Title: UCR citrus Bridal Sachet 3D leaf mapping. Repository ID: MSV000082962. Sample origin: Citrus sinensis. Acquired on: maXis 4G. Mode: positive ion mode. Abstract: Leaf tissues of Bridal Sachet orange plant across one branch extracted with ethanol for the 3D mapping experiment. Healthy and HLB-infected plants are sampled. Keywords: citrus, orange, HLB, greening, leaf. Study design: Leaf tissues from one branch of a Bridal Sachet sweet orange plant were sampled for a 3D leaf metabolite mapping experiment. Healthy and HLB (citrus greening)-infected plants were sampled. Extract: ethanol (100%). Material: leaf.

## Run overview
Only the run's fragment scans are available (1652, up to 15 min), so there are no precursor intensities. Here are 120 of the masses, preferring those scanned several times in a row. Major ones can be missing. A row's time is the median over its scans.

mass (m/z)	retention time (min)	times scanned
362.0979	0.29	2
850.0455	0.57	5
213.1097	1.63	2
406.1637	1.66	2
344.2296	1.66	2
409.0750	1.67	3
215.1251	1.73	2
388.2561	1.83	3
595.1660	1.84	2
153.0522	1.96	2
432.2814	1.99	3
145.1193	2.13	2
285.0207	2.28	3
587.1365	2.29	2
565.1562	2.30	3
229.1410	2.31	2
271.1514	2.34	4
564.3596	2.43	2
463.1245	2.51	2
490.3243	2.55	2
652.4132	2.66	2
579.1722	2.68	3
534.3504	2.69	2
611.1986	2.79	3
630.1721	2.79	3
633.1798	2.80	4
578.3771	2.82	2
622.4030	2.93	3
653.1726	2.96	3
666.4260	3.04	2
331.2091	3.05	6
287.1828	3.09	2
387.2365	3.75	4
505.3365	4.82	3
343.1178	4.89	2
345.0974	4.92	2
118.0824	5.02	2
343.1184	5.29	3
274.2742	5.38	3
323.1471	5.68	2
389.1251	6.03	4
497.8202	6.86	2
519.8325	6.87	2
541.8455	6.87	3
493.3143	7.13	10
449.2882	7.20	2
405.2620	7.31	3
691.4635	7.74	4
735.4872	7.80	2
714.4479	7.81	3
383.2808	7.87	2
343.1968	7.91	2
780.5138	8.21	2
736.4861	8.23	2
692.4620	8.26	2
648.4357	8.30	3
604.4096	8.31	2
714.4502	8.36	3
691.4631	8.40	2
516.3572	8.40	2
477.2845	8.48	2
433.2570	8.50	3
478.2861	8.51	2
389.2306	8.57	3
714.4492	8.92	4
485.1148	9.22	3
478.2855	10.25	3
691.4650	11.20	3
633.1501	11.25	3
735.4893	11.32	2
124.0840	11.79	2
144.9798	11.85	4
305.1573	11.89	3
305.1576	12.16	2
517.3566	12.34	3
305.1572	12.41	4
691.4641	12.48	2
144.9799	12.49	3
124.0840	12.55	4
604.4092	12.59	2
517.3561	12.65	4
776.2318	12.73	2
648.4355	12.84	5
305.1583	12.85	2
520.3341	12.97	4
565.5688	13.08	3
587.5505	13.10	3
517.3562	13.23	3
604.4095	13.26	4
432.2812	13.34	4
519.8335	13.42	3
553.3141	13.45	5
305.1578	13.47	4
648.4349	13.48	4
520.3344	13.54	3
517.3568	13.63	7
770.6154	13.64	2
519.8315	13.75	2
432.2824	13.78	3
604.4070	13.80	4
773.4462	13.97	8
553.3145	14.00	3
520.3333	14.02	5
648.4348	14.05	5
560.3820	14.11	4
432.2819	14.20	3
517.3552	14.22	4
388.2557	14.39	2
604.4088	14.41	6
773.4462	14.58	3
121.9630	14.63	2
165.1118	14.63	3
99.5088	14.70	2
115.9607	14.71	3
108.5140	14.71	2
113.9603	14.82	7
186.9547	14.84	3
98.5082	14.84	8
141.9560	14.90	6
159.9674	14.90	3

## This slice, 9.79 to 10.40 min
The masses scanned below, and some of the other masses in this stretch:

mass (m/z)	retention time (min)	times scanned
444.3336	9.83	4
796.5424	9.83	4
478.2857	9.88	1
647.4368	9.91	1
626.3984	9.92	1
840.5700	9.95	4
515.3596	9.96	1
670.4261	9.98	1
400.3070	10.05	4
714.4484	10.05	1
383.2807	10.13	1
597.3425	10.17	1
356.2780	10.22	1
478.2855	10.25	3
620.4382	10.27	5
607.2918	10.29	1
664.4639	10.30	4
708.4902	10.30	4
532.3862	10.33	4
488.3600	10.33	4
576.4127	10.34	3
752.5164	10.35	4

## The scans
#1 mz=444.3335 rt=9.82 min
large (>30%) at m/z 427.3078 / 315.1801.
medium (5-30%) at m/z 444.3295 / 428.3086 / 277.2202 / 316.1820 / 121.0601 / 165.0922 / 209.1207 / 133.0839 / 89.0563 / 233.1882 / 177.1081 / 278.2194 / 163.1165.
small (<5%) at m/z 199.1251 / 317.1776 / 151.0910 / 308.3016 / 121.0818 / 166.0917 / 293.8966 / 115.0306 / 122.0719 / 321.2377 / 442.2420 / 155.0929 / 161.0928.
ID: Tentatively CC(C)(C)CC(C)(C)c1ccc(OCCOCCOCCOCCOCCO)cc1 or a related isomer (C24H42O6, [M+NH4]+).
Ranked candidates for C24H42O6 [M+NH4]+: CC(C)(C)CC(C)(C)c1ccc(OCCOCCOCCOCCOCCO)cc1 0.41; not listed 0.59
Annotated peaks: 315.1801 = C16H27O6+; 427.3078 = C24H43O6+ (NH3 lost); 444.3295 = C24H46NO6+ (precursor)

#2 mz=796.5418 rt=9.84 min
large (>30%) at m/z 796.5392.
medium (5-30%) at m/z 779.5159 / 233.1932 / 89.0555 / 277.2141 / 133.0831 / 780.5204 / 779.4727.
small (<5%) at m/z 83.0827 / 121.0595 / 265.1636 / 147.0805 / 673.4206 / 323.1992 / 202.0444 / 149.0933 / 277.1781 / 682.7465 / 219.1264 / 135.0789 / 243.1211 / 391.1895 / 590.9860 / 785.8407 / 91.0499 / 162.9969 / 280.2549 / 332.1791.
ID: Best ion formula, uncertain: C40H78NO14+. This scan alone may not settle the call.

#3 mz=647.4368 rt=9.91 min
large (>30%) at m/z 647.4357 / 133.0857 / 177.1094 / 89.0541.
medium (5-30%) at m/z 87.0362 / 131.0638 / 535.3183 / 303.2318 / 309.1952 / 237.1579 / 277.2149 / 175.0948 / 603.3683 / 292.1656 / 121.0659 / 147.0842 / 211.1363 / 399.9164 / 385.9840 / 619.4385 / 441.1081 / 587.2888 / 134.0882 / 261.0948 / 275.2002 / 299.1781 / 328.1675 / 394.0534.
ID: Best ion formula, uncertain: C34H63O11+. This scan alone may not settle the call. Much of the strong signal is not assigned to this ion.

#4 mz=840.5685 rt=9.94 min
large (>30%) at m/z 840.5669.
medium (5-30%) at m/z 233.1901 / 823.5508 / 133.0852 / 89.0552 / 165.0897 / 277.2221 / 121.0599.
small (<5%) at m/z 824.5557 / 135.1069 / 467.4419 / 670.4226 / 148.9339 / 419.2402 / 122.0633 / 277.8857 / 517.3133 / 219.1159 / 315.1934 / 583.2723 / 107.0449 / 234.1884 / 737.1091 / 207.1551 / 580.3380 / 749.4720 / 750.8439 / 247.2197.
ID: Best ion formula, uncertain: C42H82NO15+. The call may need more than this one scan.

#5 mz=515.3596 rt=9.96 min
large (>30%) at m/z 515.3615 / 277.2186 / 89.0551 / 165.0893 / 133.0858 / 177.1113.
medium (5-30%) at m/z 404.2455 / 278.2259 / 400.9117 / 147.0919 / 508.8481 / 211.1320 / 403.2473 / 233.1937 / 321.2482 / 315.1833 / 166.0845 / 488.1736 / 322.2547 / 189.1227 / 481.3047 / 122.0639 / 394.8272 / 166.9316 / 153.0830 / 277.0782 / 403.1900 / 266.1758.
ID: Best ion formula, uncertain: C28H51O8+. This scan alone may not settle the call.

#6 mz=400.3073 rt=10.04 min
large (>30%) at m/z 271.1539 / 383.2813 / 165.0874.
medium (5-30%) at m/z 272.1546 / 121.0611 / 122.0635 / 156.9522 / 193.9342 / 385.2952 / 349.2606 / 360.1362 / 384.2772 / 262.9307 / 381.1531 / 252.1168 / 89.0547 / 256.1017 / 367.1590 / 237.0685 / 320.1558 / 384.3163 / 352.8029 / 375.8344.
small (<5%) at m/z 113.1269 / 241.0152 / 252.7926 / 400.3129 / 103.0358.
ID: Best ion formula, uncertain: C22H42NO5+.
Annotated peaks: 271.1539 = C14H23O5+; 383.2813 = C22H39O5+ (NH3 lost)

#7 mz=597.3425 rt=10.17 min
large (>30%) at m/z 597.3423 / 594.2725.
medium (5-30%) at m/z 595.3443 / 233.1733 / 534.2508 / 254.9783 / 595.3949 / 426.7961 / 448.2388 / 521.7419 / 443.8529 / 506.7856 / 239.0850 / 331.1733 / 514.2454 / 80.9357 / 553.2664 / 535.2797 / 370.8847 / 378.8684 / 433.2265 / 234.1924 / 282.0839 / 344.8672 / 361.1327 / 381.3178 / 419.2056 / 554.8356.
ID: Ion formula C30H54KO9+; adduct and structure open. This ion alone may not settle the call. Much of the strong signal is not assigned to this ion.

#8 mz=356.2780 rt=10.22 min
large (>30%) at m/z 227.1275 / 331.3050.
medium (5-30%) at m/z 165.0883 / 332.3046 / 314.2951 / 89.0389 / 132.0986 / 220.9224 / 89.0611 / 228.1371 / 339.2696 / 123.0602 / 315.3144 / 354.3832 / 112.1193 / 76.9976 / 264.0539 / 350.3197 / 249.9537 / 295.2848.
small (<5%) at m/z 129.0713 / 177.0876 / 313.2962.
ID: Best ion formula, uncertain: C20H38NO4+.
Annotated peaks: 89.0389 = C7H5+; 227.1275 = C12H19O4+

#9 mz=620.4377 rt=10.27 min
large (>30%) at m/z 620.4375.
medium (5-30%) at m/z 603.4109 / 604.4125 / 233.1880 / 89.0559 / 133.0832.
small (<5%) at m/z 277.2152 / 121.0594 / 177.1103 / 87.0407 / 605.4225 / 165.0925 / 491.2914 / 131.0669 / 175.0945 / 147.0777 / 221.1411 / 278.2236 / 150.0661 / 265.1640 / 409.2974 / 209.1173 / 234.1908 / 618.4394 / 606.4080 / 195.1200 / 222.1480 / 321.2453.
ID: Tentatively Igepal CA, CC(C)(C)CC(C)(C)c1ccc(OCCOCCOCCOCCOCCOCCOCCOCCOCCO)cc1 (C32H58O10, [M+NH4]+).
Ranked candidates for C32H58O10 [M+NH4]+: Igepal CA, CC(C)(C)CC(C)(C)c1ccc(OCCOCCOCCOCCOCCOCCOCCOCCOCCO)cc1 0.59; CCCCCCCCc1ccc(OCCOCCOCCOCCOCCOCCOCCOCCOCCO)cc1 0.13; not listed 0.28
Annotated peaks: 175.0945 = C8H15O4+; 265.1640 = C12H25O6+; 277.2152 = C18H29O2+; 603.4109 = C32H59O10+ (NH3 lost); 620.4375 = C32H62NO10+ (precursor)

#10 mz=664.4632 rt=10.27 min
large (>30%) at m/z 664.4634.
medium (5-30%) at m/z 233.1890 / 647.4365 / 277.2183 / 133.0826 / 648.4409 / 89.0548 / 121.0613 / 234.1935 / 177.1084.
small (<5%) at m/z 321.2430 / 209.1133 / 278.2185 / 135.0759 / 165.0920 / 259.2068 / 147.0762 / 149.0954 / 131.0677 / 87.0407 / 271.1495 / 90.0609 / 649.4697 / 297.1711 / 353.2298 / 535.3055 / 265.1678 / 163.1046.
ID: Ion formula C34H66NO11+; adduct and structure open. This scan alone may not settle the call.

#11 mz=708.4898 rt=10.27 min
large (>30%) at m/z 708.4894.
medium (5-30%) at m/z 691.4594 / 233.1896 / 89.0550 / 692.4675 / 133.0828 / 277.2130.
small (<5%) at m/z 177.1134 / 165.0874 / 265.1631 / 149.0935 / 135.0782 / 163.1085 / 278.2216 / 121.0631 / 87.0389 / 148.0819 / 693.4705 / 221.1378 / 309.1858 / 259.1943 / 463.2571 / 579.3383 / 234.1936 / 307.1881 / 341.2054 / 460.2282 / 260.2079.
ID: Ion formula C36H70NO12+; adduct and structure open. This scan alone may not settle the call.
Annotated peaks: 221.1378 = C10H21O5+; 265.1631 = C12H25O6+; 277.2130 = C18H29O2+; 307.1881 = C18H27O4+; 309.1858 = C21H25O2+; 579.3383 = C28H51O12+; 691.4594 = C36H67O12+ (NH3 lost); 708.4894 = C36H70NO12+ (precursor)

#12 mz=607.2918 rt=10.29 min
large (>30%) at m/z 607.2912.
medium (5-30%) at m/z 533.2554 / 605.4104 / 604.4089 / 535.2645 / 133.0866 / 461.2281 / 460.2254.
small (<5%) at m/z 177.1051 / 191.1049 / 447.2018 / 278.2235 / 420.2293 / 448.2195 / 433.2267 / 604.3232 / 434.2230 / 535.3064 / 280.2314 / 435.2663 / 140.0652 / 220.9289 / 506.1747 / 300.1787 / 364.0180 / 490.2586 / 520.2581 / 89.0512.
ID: C36H39N4O5+; most likely C36H38N4O5 as [M+H]+. No structure assigned. This scan alone may not settle the call.
Annotated peaks: 191.1049 = C12H15O2+; 278.2235 = C16H28N3O+; 300.1787 = C15H26NO5+; 433.2267 = C30H29N2O+; 434.2230 = C29H28N3O+; 448.2195 = C26H30N3O4+; 490.2586 = C30H36NO5+; 520.2581 = C33H34N3O3+ (C3H5NO2 lost); 533.2554 = C33H33N4O3+ (C3H6O2 lost); 535.2645 = C33H35N4O3+ (C3H4O2 lost); 535.3064 = C34H39N4O2+ (C2O3 lost); 607.2912 = C36H39N4O5+ (precursor)

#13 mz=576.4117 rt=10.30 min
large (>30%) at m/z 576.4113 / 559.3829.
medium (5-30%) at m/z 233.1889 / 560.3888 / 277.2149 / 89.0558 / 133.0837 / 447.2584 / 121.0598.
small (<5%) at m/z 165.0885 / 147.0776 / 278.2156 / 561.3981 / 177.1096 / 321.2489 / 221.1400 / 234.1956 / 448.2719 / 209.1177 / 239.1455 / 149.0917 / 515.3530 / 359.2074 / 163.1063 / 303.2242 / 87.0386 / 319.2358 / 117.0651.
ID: Likely Anapoe-X-114, CC(C)(C)CC(C)(C)c1ccc(OCCOCCOCCOCCOCCOCCOCCOCCO)cc1 (C30H54O9, [M+NH4]+). Likely class: Benzene and substituted derivatives.
Ranked candidates for C30H54O9 [M+NH4]+: Anapoe-X-114, CC(C)(C)CC(C)(C)c1ccc(OCCOCCOCCOCCOCCOCCOCCOCCO)cc1 0.74; CCCCCCCCc1ccc(OCCOCCOCCOCCOCCOCCOCCOCCO)cc1 0.04; not listed 0.22
Annotated peaks: 209.1177 = C12H17O3+; 277.2149 = C18H29O2+ (piece *CCOCCOc1ccc(C(C)(C)CC(C)(C)C)cc1); 447.2584 = C22H39O9+ (piece *c1ccc(OCCOCCOCCOCCOCCOCCOCCOCCO)cc1); 515.3530 = C28H51O8+ (piece *OCCOCCOCCOCCOCCOCCOCCOc1ccc(C(C)(C)CC(C)(C)C)cc1); 559.3829 = C30H55O9+ (NH3 lost); 576.4113 = C30H58NO9+ (precursor)

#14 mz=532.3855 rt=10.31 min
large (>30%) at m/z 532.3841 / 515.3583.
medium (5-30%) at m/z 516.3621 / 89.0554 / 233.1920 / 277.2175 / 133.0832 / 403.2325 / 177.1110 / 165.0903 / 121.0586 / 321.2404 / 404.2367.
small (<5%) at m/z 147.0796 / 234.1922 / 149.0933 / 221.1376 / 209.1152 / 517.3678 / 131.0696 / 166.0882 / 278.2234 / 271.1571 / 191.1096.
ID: Likely CC(C)(C)CC(C)(C)c1ccc(OCCOCCOCCOCCOCCOCCOCCO)cc1 (C28H50O8, [M+NH4]+). Likely class: Benzene and substituted derivatives.
Ranked candidates for C28H50O8 [M+NH4]+: CC(C)(C)CC(C)(C)c1ccc(OCCOCCOCCOCCOCCOCCOCCO)cc1 0.76; CCCCCC(C)(C)c1ccc(OCCOCCOCCOCCOCCOCCOCCO)cc1 0.04; not listed 0.20
Annotated peaks: 147.0796 = C10H11O+; 165.0903 = C10H13O2+; 277.2175 = C18H29O2+ (piece *CCOCCOc1ccc(C(C)(C)CC(C)(C)C)cc1); 403.2325 = C20H35O8+ (piece *c1ccc(OCCOCCOCCOCCOCCOCCOCCO)cc1); 515.3583 = C28H51O8+ (NH3 lost); 532.3841 = C28H54NO8+ (precursor)

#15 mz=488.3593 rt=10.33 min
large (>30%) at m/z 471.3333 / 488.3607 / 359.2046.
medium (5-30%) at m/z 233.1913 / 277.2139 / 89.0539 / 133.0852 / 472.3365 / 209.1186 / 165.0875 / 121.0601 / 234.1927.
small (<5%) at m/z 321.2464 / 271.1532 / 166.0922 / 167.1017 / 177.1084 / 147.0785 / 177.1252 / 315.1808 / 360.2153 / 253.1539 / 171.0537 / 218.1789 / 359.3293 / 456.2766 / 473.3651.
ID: Likely CC(C)(C)CC(C)(C)c1ccc(OCCOCCOCCOCCOCCOCCO)cc1 (C26H46O7, [M+NH4]+). Likely class: Benzene and substituted derivatives.
Ranked candidates for C26H46O7 [M+NH4]+: CC(C)(C)CC(C)(C)c1ccc(OCCOCCOCCOCCOCCOCCO)cc1 0.75; not listed 0.25
Annotated peaks: 359.2046 = C18H31O7+ (piece *c1ccc(OCCOCCOCCOCCOCCOCCO)cc1); 471.3333 = C26H47O7+ (NH3 lost); 488.3607 = C26H50NO7+ (precursor)

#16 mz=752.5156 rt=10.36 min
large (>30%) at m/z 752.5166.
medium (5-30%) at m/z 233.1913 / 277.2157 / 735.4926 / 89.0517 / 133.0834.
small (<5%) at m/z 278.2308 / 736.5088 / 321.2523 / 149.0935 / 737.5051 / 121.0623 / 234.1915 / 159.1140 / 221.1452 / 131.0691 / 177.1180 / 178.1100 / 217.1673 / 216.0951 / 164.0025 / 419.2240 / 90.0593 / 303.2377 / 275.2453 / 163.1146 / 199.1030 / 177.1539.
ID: Best ion formula, uncertain: C38H74NO13+. This scan alone may not settle the call.
Ranked candidates for C38H70O13 [M+NH4]+: CCCCCCCCc1ccc(OCCOCCOCCOCCOCCOCCOCCOCCOCCOCCOCCOCCO)cc1 0.10; CC(C)(C)CC(C)(C)c1ccc(OCCOCCOCCOCCOCCOCCOCCOCCOCCOCCOCCOCCO)cc1 0.03; not listed 0.87
Annotated peaks: 131.0691 = C6H11O3+; 277.2157 = C18H29O2+; 278.2308 = C14H32NO4+; 419.2240 = C20H35O9+; 735.4926 = C38H71O13+ (NH3 lost); 752.5166 = C38H74NO13+ (precursor)

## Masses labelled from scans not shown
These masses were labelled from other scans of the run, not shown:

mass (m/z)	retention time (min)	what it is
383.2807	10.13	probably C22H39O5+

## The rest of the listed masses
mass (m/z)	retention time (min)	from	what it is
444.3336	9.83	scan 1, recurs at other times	tentatively CC(C)(C)CC(C)(C)c1ccc(OCCOCCOCCOCCOCCO)cc1 or an isomer, C24H42O6 [M+NH4]+, usually a lab contaminant (perhaps background, or a peak's tail)
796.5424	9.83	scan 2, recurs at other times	tentatively C40H78NO14+ (perhaps background, or a peak's tail)
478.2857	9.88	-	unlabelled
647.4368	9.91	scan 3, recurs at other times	tentatively C34H63O11+ (the spectrum may be mixed) (perhaps background, or a peak's tail)
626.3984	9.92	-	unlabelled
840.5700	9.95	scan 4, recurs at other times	tentatively C42H82NO15+ (perhaps background, or a peak's tail)
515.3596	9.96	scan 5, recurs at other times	tentatively C28H51O8+ (perhaps background, or a peak's tail)
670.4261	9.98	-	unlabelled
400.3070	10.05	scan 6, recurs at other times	tentatively C22H42NO5+ (perhaps background, or a peak's tail)
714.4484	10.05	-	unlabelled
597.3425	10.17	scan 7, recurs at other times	probably C30H54KO9+ (the spectrum may be mixed) (perhaps background, or a peak's tail)
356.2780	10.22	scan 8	tentatively C20H38NO4+
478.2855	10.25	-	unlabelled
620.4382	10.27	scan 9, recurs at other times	tentatively Igepal CA, C32H58O10 [M+NH4]+, usually a lab contaminant (perhaps background, or a peak's tail)
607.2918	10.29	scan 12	probably C36H38N4O5 [M+H]+
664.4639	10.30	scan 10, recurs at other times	probably C34H66NO11+ (perhaps background, or a peak's tail)
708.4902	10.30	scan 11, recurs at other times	probably C36H70NO12+ (perhaps background, or a peak's tail)
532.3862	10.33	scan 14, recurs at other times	likely CC(C)(C)CC(C)(C)c1ccc(OCCOCCOCCOCCOCCOCCOCCO)cc1, C28H50O8 [M+NH4]+, usually a lab contaminant (perhaps background, or a peak's tail)
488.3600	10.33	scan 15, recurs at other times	likely CC(C)(C)CC(C)(C)c1ccc(OCCOCCOCCOCCOCCOCCO)cc1, C26H46O7 [M+NH4]+, usually a lab contaminant (perhaps background, or a peak's tail)
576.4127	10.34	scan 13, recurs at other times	likely Anapoe-X-114, C30H54O9 [M+NH4]+, usually a lab contaminant (perhaps background, or a peak's tail)
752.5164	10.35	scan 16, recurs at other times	tentatively C38H74NO13+ (perhaps background, or a peak's tail)